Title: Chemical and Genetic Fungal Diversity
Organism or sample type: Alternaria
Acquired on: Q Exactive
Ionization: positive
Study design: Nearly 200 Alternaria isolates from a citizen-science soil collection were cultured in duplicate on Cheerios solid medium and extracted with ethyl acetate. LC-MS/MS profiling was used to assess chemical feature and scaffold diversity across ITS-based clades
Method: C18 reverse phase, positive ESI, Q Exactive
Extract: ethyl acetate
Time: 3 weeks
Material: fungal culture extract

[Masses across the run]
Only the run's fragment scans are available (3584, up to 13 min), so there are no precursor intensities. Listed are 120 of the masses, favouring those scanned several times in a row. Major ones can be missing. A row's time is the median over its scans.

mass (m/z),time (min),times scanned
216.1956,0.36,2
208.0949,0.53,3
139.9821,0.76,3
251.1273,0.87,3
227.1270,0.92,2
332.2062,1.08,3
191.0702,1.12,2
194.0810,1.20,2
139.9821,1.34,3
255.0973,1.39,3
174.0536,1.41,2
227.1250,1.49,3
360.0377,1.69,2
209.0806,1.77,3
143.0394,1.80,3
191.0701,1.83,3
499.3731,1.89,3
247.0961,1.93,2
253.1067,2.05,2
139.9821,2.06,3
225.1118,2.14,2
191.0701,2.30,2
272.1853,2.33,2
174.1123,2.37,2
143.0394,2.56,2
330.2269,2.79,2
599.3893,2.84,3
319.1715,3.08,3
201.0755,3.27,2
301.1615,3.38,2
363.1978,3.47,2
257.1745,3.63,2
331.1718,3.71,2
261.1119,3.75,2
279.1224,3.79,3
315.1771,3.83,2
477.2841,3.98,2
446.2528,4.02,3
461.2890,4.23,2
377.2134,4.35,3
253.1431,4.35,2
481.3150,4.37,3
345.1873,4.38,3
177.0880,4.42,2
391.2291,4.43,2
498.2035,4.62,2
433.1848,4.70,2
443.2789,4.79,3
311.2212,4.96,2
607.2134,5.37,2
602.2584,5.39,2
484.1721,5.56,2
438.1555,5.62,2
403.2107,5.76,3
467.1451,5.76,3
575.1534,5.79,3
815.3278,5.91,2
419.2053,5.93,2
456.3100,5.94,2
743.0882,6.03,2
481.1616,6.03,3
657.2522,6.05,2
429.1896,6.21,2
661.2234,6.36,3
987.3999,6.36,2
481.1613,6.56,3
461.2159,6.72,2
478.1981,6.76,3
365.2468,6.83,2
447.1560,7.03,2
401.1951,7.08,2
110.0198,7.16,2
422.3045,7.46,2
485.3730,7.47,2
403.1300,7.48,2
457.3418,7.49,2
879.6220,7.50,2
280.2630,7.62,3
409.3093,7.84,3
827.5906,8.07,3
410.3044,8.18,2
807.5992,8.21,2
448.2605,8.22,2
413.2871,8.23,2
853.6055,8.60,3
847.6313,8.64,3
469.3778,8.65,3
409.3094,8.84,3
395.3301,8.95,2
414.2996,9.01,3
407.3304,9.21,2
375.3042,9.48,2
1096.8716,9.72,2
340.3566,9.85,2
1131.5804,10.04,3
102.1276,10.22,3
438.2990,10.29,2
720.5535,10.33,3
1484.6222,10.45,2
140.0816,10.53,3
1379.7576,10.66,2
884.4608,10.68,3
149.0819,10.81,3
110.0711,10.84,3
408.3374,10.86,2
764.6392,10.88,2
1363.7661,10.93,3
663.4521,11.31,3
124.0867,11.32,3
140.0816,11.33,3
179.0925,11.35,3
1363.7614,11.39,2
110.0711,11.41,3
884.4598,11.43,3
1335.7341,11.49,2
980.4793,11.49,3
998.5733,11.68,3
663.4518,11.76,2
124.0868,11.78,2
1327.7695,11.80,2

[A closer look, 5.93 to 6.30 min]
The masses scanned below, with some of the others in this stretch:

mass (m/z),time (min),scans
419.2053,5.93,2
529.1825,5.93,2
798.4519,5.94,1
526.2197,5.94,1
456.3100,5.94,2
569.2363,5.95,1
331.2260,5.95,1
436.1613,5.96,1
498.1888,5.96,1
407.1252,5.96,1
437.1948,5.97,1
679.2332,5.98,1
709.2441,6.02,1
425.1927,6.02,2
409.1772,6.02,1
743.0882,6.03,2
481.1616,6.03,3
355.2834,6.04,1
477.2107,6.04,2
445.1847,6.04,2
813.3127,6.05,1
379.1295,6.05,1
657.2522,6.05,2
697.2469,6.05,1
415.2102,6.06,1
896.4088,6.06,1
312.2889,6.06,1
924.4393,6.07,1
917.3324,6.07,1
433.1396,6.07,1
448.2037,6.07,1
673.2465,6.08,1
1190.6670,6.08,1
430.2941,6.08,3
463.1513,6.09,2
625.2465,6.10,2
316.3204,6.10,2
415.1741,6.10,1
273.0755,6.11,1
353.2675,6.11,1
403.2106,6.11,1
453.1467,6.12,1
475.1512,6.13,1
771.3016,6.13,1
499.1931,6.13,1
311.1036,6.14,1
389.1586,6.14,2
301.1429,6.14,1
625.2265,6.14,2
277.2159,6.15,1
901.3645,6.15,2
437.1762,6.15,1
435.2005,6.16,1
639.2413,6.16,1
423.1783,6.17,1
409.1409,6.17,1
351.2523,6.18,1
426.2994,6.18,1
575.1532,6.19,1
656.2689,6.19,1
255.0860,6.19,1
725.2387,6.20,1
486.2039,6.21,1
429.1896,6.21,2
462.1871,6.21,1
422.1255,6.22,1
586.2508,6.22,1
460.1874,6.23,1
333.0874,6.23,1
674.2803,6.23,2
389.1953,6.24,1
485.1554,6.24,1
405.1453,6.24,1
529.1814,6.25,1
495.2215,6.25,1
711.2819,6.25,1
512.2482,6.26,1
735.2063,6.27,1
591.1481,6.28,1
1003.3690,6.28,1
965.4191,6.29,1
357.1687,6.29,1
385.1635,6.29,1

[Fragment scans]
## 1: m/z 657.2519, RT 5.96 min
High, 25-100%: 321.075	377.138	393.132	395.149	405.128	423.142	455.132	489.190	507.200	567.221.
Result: C34H41O13+; most likely C34H40O13 as [M+H]+. No structure assigned. (p = 0.85).
Peak assignments:
- 321.075 = C19H13O5+
- 377.138 = C23H21O5+
- 393.132 = C23H21O6+
- 395.149 = C23H23O6+
- 423.142 = C24H23O7+
- 455.132 = C24H23O9+
- 489.190 = C29H29O7+ (C5H12O6 lost)
- 507.200 = C29H31O8+ (C5H10O5 lost)
- 567.221 = C31H35O10+ (C3H6O3 lost)

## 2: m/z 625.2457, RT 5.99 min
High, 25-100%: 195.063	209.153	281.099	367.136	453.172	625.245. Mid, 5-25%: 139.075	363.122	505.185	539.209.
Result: [M+Na]+ of C28H42O14; best candidate, uncertain: CC1CC(=O)OC(C)CC(=O)OC(C)CC(=O)OC(C)CC(=O)OC(C)CC(=O)OC(C)CC(=O)OC(C)CC(=O)O1. (p = 0.55).
Candidates for C28H42O14 [M+Na]+, with the chance of each:
- 0.55 CC1CC(=O)OC(C)CC(=O)OC(C)CC(=O)OC(C)CC(=O)OC(C)CC(=O)OC(C)CC(=O)OC(C)CC(=O)O1
- 0.06 CCC1OC(=O)C(CC)OC(=O)C(CC)OC(=O)C(CC)OC(=O)C(CC)OC(=O)C(CC)OC(=O)C(CC)OC1=O
- 0.39 something else
Peak assignments:
- 139.075 = C8H11O2+
- 195.063 = C8H12NaO4+
- 209.153 = C13H21O2+
- 281.099 = C12H18NaO6+
- 367.136 = C16H24NaO8+
- 453.172 = C20H30NaO10+ (C8H12O4 lost)
- 625.245 = precursor

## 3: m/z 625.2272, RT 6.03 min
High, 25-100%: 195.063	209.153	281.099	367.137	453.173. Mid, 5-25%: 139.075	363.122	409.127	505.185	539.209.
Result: The ion is C33H37O12+. A better scan would help confirm this.

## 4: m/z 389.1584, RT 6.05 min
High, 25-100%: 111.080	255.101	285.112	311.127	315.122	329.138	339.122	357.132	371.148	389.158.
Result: The ion is C21H25O7+. (p = 1.00).
Peak assignments:
- 111.080 = C7H11O+
- 255.101 = C16H15O3+ (C5H10O4 lost)
- 285.112 = C17H17O4+ (C4H8O3 lost)
- 311.127 = C19H19O4+ (C2H6O3 lost)
- 315.122 = C18H19O5+ (C3H6O2 lost)
- 329.138 = C19H21O5+ (C2H4O2 lost)
- 339.122 = C20H19O5+
- 357.132 = C20H21O6+ (CH4O lost)
- 371.148 = C21H23O6+ (H2O lost)
- 389.158 = precursor

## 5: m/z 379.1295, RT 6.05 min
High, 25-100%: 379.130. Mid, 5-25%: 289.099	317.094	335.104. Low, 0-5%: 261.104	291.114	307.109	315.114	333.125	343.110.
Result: Reads as metal adduct ion. (p = 0.60)

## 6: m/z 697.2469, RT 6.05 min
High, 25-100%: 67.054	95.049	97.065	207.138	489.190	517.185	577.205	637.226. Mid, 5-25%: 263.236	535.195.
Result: Ion formula probably C36H41O14+. (p = 0.51).
Peak assignments:
- 67.054 = C5H7+
- 95.049 = C6H7O+
- 97.065 = C6H9O+
- 207.138 = C13H19O2+
- 263.236 = C18H31O+
- 489.190 = C29H29O7+
- 517.185 = C30H29O8+ (C6H12O6 lost)
- 535.195 = C30H31O9+ (C6H10O5 lost)
- 577.205 = C32H33O10+ (C4H8O4 lost)
- 637.226 = C34H37O12+ (C2H4O2 lost)

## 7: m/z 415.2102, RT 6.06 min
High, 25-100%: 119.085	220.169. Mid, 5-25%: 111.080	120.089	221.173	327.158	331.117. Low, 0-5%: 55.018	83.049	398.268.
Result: The ion is C24H31O6+. (p = 0.95).
Candidates for C24H30O6 [M+H]+, with the chance of each:
- 0.14 Austinoneol, C=C1C2(C)CC3=C(C)C4(C=CC(=O)OC4(C)C)CCC3(C)C1(C(=O)OC)C(=O)C2O
- 0.86 something else
Peak assignments:
- 55.018 = C3H3O+
- 83.049 = C5H7O+
- 111.080 = C7H11O+
- 119.085 = C9H11+
- 327.158 = C20H23O4+ (C4H8O2 lost)
- 331.117 = C18H19O6+ (C6H12 lost)

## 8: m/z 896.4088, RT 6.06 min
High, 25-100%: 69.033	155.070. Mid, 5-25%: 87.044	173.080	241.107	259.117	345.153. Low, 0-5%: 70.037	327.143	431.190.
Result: Likely CC(O)CC(=O)OC(C)CC(=O)OC(C)CC(=O)OC(C)CC(=O)OC(C)CC(=O)OC(C)CC(=O)OC(C)CC(=O)OC(C)CC(=O)OC(C)CC(=O)OC(C)CC(=O)O (C40H62O21, [M+NH4]+). (p = 0.74). Likely class: Carboxylic acids and derivatives.
Candidates for C40H62O21 [M+NH4]+, with the chance of each:
- 0.74 CC(O)CC(=O)OC(C)CC(=O)OC(C)CC(=O)OC(C)CC(=O)OC(C)CC(=O)OC(C)CC(=O)OC(C)CC(=O)OC(C)CC(=O)OC(C)CC(=O)OC(C)CC(=O)O
- 0.26 something else
Peak assignments:
- 69.033 = C4H5O+
- 87.044 = C4H7O2+
- 155.070 = C8H11O3+
- 173.080 = C8H13O4+
- 241.107 = C12H17O5+
- 259.117 = C12H19O6+
- 345.153 = C16H25O8+

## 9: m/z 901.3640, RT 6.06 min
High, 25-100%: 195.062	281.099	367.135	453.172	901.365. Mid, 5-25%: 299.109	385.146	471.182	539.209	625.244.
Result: Likely CC(O)CC(=O)OC(C)CC(=O)OC(C)CC(=O)OC(C)CC(=O)OC(C)CC(=O)OC(C)CC(=O)OC(C)CC(=O)OC(C)CC(=O)OC(C)CC(=O)OC(C)CC(=O)O (C40H62O21, [M+Na]+). (p = 0.77). Likely class: Carboxylic acids and derivatives.
Candidates for C40H62O21 [M+Na]+, with the chance of each:
- 0.77 CC(O)CC(=O)OC(C)CC(=O)OC(C)CC(=O)OC(C)CC(=O)OC(C)CC(=O)OC(C)CC(=O)OC(C)CC(=O)OC(C)CC(=O)OC(C)CC(=O)OC(C)CC(=O)O
- 0.23 something else
Peak assignments:
- 195.062 = C8H12NaO4+
- 281.099 = C12H18NaO6+
- 299.109 = C12H20NaO7+
- 367.135 = C16H24NaO8+
- 385.146 = C16H26NaO9+
- 453.172 = C20H30NaO10+
- 471.182 = C20H32NaO11+
- 539.209 = C24H36NaO12+
- 625.244 = C28H42NaO14+
- 901.365 = precursor

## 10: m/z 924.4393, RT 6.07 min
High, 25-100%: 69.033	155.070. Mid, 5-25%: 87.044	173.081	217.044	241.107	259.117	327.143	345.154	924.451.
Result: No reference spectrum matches. No formula scored well. Fragments with one fitting formula: 155.070 C8H11O3+, 87.044 C4H7O2+, 69.033 C4H5O+.

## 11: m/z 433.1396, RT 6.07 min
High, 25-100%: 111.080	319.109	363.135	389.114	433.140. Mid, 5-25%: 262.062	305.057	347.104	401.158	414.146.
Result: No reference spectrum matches. No formula scored well. Fragments with one fitting formula: 111.080 C7H11O+.

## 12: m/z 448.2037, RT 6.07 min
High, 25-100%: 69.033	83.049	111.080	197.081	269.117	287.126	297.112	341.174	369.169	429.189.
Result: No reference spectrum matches. Ranked ion formulas (unconfirmed): C20H31N3NaO7+, score 0.09. Fragments with one fitting formula: 111.080 C7H11O+, 83.049 C5H7O+, 69.033 C4H5O+.

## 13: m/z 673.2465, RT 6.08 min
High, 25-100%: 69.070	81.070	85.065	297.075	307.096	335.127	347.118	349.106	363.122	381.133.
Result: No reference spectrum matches. Ranked ion formulas (unconfirmed): C34H41O14+, score 0.39. Fragments with one fitting formula: 85.065 C5H9O+, 81.070 C6H9+, 69.070 C5H9+.

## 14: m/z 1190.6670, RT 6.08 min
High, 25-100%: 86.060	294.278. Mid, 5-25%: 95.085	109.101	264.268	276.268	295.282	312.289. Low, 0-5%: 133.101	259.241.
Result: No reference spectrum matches. No formula scored well. Fragments with one fitting formula: 109.101 C8H13+, 95.085 C7H11+, 86.060 C4H8NO+.

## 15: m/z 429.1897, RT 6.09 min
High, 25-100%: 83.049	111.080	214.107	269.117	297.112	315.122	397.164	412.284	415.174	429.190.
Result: Ion formula probably C24H29O7+. (p = 0.79).
Peak assignments:
- 83.049 = C5H7O+
- 111.080 = C7H11O+
- 269.117 = C17H17O3+ (C7H12O4 lost)
- 297.112 = C18H17O4+ (C6H12O3 lost)
- 315.122 = C18H19O5+ (C6H10O2 lost)
- 397.164 = C23H25O6+ (CH4O lost)
- 415.174 = C23H27O7+ (CH2 lost)
- 429.190 = precursor

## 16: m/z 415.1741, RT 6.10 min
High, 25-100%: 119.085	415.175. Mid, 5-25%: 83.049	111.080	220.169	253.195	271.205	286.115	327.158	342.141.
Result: C23H27O7+; most likely C23H26O7 as [M+H]+. No structure assigned. (p = 0.80).
Peak assignments:
- 83.049 = C5H7O+
- 111.080 = C7H11O+
- 119.085 = C9H11+
- 253.195 = C19H25+ (C4H2O7 lost)
- 327.158 = C20H23O4+ (C3H4O3 lost)
- 415.175 = precursor

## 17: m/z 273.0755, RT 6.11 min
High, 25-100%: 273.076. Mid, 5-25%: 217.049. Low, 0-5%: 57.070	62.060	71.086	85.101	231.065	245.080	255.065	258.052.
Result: Ion formula probably C15H13O5+. A better scan would help confirm this. (p = 0.62).
Peak assignments:
- 217.049 = C12H9O4+ (C3H4O lost)
- 231.065 = C13H11O4+ (C2H2O lost)
- 245.080 = C14H13O4+ (CO lost)
- 255.065 = C15H11O4+ (H2O lost)
- 258.052 = C14H10O5+•
- 273.076 = precursor

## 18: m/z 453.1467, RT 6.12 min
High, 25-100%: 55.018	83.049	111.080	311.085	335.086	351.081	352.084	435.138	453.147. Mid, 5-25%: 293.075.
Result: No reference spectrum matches. No formula scored well. Fragments with one fitting formula: 111.080 C7H11O+, 83.049 C5H7O+, 55.018 C3H3O+.

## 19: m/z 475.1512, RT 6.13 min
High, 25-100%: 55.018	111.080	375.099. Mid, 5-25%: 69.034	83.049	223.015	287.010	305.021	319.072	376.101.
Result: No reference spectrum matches. Ranked ion formulas (unconfirmed): C24H28O8P+, score 0.28. Fragments with one fitting formula: 111.080 C7H11O+, 83.049 C5H7O+, 69.034 C4H5O+, 55.018 C3H3O+.

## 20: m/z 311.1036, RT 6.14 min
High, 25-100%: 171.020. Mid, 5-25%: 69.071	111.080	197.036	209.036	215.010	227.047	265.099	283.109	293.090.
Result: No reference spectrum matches. Ranked ion formulas (unconfirmed): C15H20O5P+, score 0.20. Neutral losses: CO to 283.109, CH2O2 to 265.099. Fragments with one fitting formula: 111.080 C7H11O+.

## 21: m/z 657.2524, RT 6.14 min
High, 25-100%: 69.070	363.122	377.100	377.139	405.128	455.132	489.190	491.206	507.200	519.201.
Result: C34H41O13+; most likely C34H40O13 as [M+H]+. No structure assigned. (p = 0.82).
Peak assignments:
- 69.070 = C5H9+
- 363.122 = C22H19O5+
- 377.100 = C22H17O6+
- 377.139 = C23H21O5+
- 455.132 = C24H23O9+
- 489.190 = C29H29O7+ (C5H12O6 lost)
- 491.206 = C29H31O7+ (C5H10O6 lost)
- 507.200 = C29H31O8+ (C5H10O5 lost)
- 519.201 = C30H31O8+ (C4H10O5 lost)

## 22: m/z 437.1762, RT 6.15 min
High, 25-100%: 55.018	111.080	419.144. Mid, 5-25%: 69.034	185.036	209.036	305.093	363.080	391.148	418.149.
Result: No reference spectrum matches. No formula scored well. Fragments with one fitting formula: 111.080 C7H11O+, 69.034 C4H5O+, 55.018 C3H3O+.

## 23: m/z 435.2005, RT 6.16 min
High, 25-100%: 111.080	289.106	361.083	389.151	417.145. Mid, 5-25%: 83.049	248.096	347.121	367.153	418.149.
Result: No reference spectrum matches. No formula scored well. Fragments with one fitting formula: 111.080 C7H11O+, 83.049 C5H7O+.

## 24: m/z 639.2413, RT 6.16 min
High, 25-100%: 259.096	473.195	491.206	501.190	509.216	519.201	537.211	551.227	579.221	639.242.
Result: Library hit: CC(=O)OC1(C)C(=O)C2=COC3(C=C2C(=C2C(=O)C(C)(OC(C)=O)C(=O)C4=COC5(CCCC(C)O5)CC42)C1=O)CCCC(C)O3; C34H38O12; [M+H]+. No standard was run, so an isomer is possible.
Peak assignments:
- 259.096 = C15H15O4+
- 473.195 = C29H29O6+ (C5H10O6 lost)
- 491.206 = C29H31O7+ (C5H8O5 lost)
- 501.190 = C30H29O7+ (C4H10O5 lost)
- 509.216 = C29H33O8+ (C5H6O4 lost)
- 519.201 = C30H31O8+ (C4H8O4 lost)
- 537.211 = C30H33O9+ (C4H6O3 lost)
- 551.227 = C31H35O9+ (C3H4O3 lost)
- 579.221 = C32H35O10+ (C2H4O2 lost)
- 639.242 = precursor

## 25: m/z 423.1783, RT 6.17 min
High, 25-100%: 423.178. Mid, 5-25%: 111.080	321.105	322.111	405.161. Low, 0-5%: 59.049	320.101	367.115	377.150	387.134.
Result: Ion formula probably C25H27O6+. A better scan would help confirm this.

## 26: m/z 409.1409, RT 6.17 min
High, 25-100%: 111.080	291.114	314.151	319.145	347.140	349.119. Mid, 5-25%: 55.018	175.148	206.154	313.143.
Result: Ion formula probably C22H26KO5+. Another ion of the same compound would help confirm this. (p = 0.69).
Peak assignments:
- 55.018 = C3H3O+
- 111.080 = C7H11O+
- 175.148 = C13H19+
- 291.114 = C18H20KO+ (C4H6O4 lost)
- 313.143 = C19H21O4+ (C3H5KO lost)
- 314.151 = C19H22O4+•
- 319.145 = C20H24KO+ (C2H2O4 lost)
- 347.140 = C21H24KO2+ (CH2O3 lost)
- 349.119 = C20H22KO3+ (C2H4O2 lost)

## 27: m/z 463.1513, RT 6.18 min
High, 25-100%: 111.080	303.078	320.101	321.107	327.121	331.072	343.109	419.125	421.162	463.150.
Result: Ion formula probably C24H28ClO7+. A better scan would help confirm this. (p = 0.75).
Peak assignments:
- 111.080 = C7H11O+
- 303.078 = C17H16ClO3+ (C7H12O4 lost)
- 320.101 = C14H21ClO6+•
- 331.072 = C18H16ClO4+ (C6H12O3 lost)
- 343.109 = C20H20ClO3+ (C4H8O4 lost)
- 419.125 = C22H24ClO6+ (C2H4O lost)
- 463.150 = precursor

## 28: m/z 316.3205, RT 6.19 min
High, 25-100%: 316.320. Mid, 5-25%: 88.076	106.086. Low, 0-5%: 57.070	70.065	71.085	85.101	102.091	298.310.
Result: The ion is C19H42NO2+. (p = 1.00).
Peak assignments:
- 57.070 = C4H9+
- 71.085 = C5H11+
- 85.101 = C6H13+
- 298.310 = C19H40NO+ (H2O lost)
- 316.320 = precursor

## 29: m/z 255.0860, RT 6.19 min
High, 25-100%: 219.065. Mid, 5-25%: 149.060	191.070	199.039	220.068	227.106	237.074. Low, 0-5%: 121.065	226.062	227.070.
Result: C12H15O6+; most likely C12H14O6 as [M+H]+. No structure assigned. (p = 0.84).
Peak assignments:
- 149.060 = C9H9O2+ (C3H6O4 lost)
- 191.070 = C11H11O3+ (CH2O2 + H2O lost)
- 219.065 = C12H11O4+ (2 H2O lost)

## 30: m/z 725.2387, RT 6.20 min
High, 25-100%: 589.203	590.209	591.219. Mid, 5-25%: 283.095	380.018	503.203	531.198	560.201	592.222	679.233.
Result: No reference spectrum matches. Ranked ion formulas (unconfirmed): C45H33N4O6+, score 0.12.

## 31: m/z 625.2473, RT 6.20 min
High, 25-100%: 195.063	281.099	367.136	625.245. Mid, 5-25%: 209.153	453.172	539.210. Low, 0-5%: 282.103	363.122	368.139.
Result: [M+Na]+ of C28H42O14; best candidate, uncertain: CC1CC(=O)OC(C)CC(=O)OC(C)CC(=O)OC(C)CC(=O)OC(C)CC(=O)OC(C)CC(=O)OC(C)CC(=O)O1. (p = 0.56).
Candidates for C28H42O14 [M+Na]+, with the chance of each:
- 0.56 CC1CC(=O)OC(C)CC(=O)OC(C)CC(=O)OC(C)CC(=O)OC(C)CC(=O)OC(C)CC(=O)OC(C)CC(=O)O1
- 0.06 CCC1OC(=O)C(CC)OC(=O)C(CC)OC(=O)C(CC)OC(=O)C(CC)OC(=O)C(CC)OC(=O)C(CC)OC1=O
- 0.38 something else
Peak assignments:
- 195.063 = C8H12NaO4+
- 209.153 = C13H21O2+
- 281.099 = C12H18NaO6+
- 367.136 = C16H24NaO8+
- 453.172 = C20H30NaO10+ (C8H12O4 lost)
- 625.245 = precursor

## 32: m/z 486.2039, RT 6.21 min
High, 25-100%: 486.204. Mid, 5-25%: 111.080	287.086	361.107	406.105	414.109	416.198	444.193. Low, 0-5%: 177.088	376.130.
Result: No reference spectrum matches. No formula scored well. Neutral losses: C2H2O to 444.193. Fragments with one fitting formula: 111.080 C7H11O+.

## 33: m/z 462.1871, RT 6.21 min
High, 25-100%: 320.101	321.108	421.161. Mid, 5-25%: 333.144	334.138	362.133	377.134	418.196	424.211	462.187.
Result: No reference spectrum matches. Ranked ion formulas (unconfirmed): C22H28N3O8+, score 0.32.

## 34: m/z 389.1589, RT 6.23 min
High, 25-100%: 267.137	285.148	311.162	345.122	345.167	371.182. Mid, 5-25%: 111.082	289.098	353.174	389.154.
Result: The ion is C21H25O7+. (p = 0.92).
Peak assignments:
- 267.137 = C18H19O2+ (C3H6O5 lost)
- 285.148 = C18H21O3+ (C3H4O4 lost)
- 311.162 = C20H23O3+ (CH2O4 lost)

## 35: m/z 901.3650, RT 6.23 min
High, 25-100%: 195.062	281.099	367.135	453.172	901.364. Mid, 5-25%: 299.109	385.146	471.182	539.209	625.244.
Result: Likely CC(O)CC(=O)OC(C)CC(=O)OC(C)CC(=O)OC(C)CC(=O)OC(C)CC(=O)OC(C)CC(=O)OC(C)CC(=O)OC(C)CC(=O)OC(C)CC(=O)OC(C)CC(=O)O (C40H62O21, [M+Na]+). (p = 0.77). Likely class: Carboxylic acids and derivatives.
Candidates for C40H62O21 [M+Na]+, with the chance of each:
- 0.77 CC(O)CC(=O)OC(C)CC(=O)OC(C)CC(=O)OC(C)CC(=O)OC(C)CC(=O)OC(C)CC(=O)OC(C)CC(=O)OC(C)CC(=O)OC(C)CC(=O)OC(C)CC(=O)O
- 0.23 something else
Peak assignments:
- 195.062 = C8H12NaO4+
- 281.099 = C12H18NaO6+
- 299.109 = C12H20NaO7+
- 367.135 = C16H24NaO8+
- 385.146 = C16H26NaO9+
- 453.172 = C20H30NaO10+
- 471.182 = C20H32NaO11+
- 539.209 = C24H36NaO12+
- 625.244 = C28H42NaO14+
- 901.364 = precursor

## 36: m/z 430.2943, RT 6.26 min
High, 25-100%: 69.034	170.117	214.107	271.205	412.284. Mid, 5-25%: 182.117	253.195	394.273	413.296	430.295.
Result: Level 3: C26H39NO4 | [M+H]+ | CCC(C)c1c(O)c(C(=O)C2C3C(C)CC(C)CC3C=CC2C2(C)OC2C)c(O)n1C or isomer.
Peak assignments:
- 170.117 = C9H16NO2+
- 182.117 = C10H16NO2+
- 214.107 = C10H16NO4+
- 394.273 = C26H36NO2+ (2 H2O lost)
- 412.284 = C26H38NO3+ (H2O lost)
- 430.295 = precursor

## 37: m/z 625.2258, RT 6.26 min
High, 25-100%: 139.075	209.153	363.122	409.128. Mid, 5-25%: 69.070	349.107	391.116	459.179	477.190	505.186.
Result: C33H37O12+; most likely C33H36O12 as [M+H]+. No structure assigned. (p = 0.74).
Peak assignments:
- 69.070 = C5H9+
- 139.075 = C8H11O2+
- 209.153 = C13H21O2+
- 349.107 = C21H17O5+
- 363.122 = C22H19O5+
- 391.116 = C23H19O6+
- 409.128 = C23H21O7+
- 459.179 = C28H27O6+ (C5H10O6 lost)
- 477.190 = C28H29O7+ (C5H8O5 lost)
- 505.186 = C29H29O8+ (C4H8O4 lost)

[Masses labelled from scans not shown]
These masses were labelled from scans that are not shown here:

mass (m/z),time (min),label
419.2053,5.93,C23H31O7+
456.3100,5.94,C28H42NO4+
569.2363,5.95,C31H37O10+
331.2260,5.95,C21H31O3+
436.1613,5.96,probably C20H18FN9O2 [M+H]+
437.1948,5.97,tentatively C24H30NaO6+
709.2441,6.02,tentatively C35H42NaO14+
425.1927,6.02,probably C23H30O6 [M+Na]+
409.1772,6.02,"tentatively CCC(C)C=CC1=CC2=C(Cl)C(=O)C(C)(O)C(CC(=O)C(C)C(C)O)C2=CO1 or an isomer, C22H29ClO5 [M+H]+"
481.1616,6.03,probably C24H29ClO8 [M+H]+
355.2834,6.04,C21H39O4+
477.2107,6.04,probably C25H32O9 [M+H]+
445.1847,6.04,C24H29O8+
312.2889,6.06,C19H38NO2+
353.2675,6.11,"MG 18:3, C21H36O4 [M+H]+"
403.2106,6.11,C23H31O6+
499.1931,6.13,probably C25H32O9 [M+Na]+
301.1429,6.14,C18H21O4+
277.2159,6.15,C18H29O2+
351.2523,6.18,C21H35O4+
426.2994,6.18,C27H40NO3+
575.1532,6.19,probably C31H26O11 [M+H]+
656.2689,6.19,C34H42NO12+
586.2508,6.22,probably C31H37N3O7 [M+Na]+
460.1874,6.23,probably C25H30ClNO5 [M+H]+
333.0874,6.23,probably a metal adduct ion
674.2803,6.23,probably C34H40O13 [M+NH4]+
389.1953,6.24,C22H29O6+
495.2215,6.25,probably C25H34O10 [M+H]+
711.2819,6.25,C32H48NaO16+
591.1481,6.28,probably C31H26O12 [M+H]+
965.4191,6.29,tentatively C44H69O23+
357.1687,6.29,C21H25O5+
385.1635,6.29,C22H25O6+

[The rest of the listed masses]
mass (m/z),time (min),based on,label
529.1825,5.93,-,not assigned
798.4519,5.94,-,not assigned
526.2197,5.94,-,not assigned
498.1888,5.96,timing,probably [M+NH4]+ of the molecule that gives 481.1616 (C24H29ClO8)
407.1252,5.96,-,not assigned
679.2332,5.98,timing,probably [M+Na]+ of the molecule that gives 657.2522 (C34H40O13)
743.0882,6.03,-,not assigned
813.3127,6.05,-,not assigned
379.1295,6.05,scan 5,probably a metal adduct ion
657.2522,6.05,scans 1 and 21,probably C34H40O13 [M+H]+
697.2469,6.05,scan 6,tentatively C36H41O14+
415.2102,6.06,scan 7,C24H31O6+
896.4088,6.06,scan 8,"likely CC(O)CC(=O)OC(C)CC(=O)OC(C)CC(=O)OC(C)CC(=O)OC(C)CC(=O)OC(C)CC(=O)OC(C)CC(=O)OC(C)CC(=O)OC(C)CC(=O)OC(C)CC(=O)O, C40H62O21 [M+NH4]+"
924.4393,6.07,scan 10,not assigned
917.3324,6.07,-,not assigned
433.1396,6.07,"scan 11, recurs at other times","not assigned (perhaps background, or a peak's tail)"
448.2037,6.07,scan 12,not assigned
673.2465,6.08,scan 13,not assigned
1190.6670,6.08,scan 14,not assigned
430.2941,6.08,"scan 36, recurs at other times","tentatively CCC(C)c1c(O)c(C(=O)C2C3C(C)CC(C)CC3C=CC2C2(C)OC2C)c(O)n1C or an isomer, C26H39NO4 [M+H]+ (perhaps background, or a peak's tail)"
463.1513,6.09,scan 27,tentatively C24H28ClO7+
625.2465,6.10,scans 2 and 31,"tentatively CC1CC(=O)OC(C)CC(=O)OC(C)CC(=O)OC(C)CC(=O)OC(C)CC(=O)OC(C)CC(=O)OC(C)CC(=O)O1, C28H42O14 [M+Na]+, usually a lab contaminant"
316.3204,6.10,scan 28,C19H42NO2+
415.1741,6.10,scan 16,probably C23H26O7 [M+H]+
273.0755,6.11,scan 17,tentatively C15H13O5+
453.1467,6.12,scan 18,not assigned
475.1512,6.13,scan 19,not assigned
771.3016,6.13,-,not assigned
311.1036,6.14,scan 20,not assigned
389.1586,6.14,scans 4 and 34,C21H25O7+
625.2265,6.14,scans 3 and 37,probably C33H36O12 [M+H]+
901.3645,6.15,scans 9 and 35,"likely CC(O)CC(=O)OC(C)CC(=O)OC(C)CC(=O)OC(C)CC(=O)OC(C)CC(=O)OC(C)CC(=O)OC(C)CC(=O)OC(C)CC(=O)OC(C)CC(=O)OC(C)CC(=O)O, C40H62O21 [M+Na]+"
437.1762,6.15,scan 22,not assigned
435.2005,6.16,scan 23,not assigned
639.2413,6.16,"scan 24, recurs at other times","putatively CC(=O)OC1(C)C(=O)C2=COC3(C=C2C(=C2C(=O)C(C)(OC(C)=O)C(=O)C4=COC5(CCCC(C)O5)CC42)C1=O)CCCC(C)O3, C34H38O12 [M+H]+ (perhaps background, or a peak's tail)"
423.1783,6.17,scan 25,tentatively C25H27O6+
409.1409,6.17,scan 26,tentatively C22H26KO5+
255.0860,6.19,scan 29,probably C12H14O6 [M+H]+
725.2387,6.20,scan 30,not assigned
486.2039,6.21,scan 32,not assigned
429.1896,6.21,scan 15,tentatively C24H29O7+
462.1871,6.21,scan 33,not assigned
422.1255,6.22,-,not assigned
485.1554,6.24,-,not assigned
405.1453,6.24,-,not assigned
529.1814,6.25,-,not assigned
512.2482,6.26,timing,probably [M+NH4]+ of the molecule that gives 495.2215 (C25H34O10)
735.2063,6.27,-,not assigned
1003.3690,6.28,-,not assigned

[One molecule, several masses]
- At 6.03 min, 2 masses probably come from one molecule, C24H29ClO8: 481.1616 [M+H]+ and 498.1888 [M+NH4]+.
- At 6.05 min, 2 masses probably come from one molecule, C34H40O13: 657.2522 [M+H]+ and 679.2332 [M+Na]+.
- At 6.25 min, 2 masses probably come from one molecule, C25H34O10: 495.2215 [M+H]+ and 512.2482 [M+NH4]+.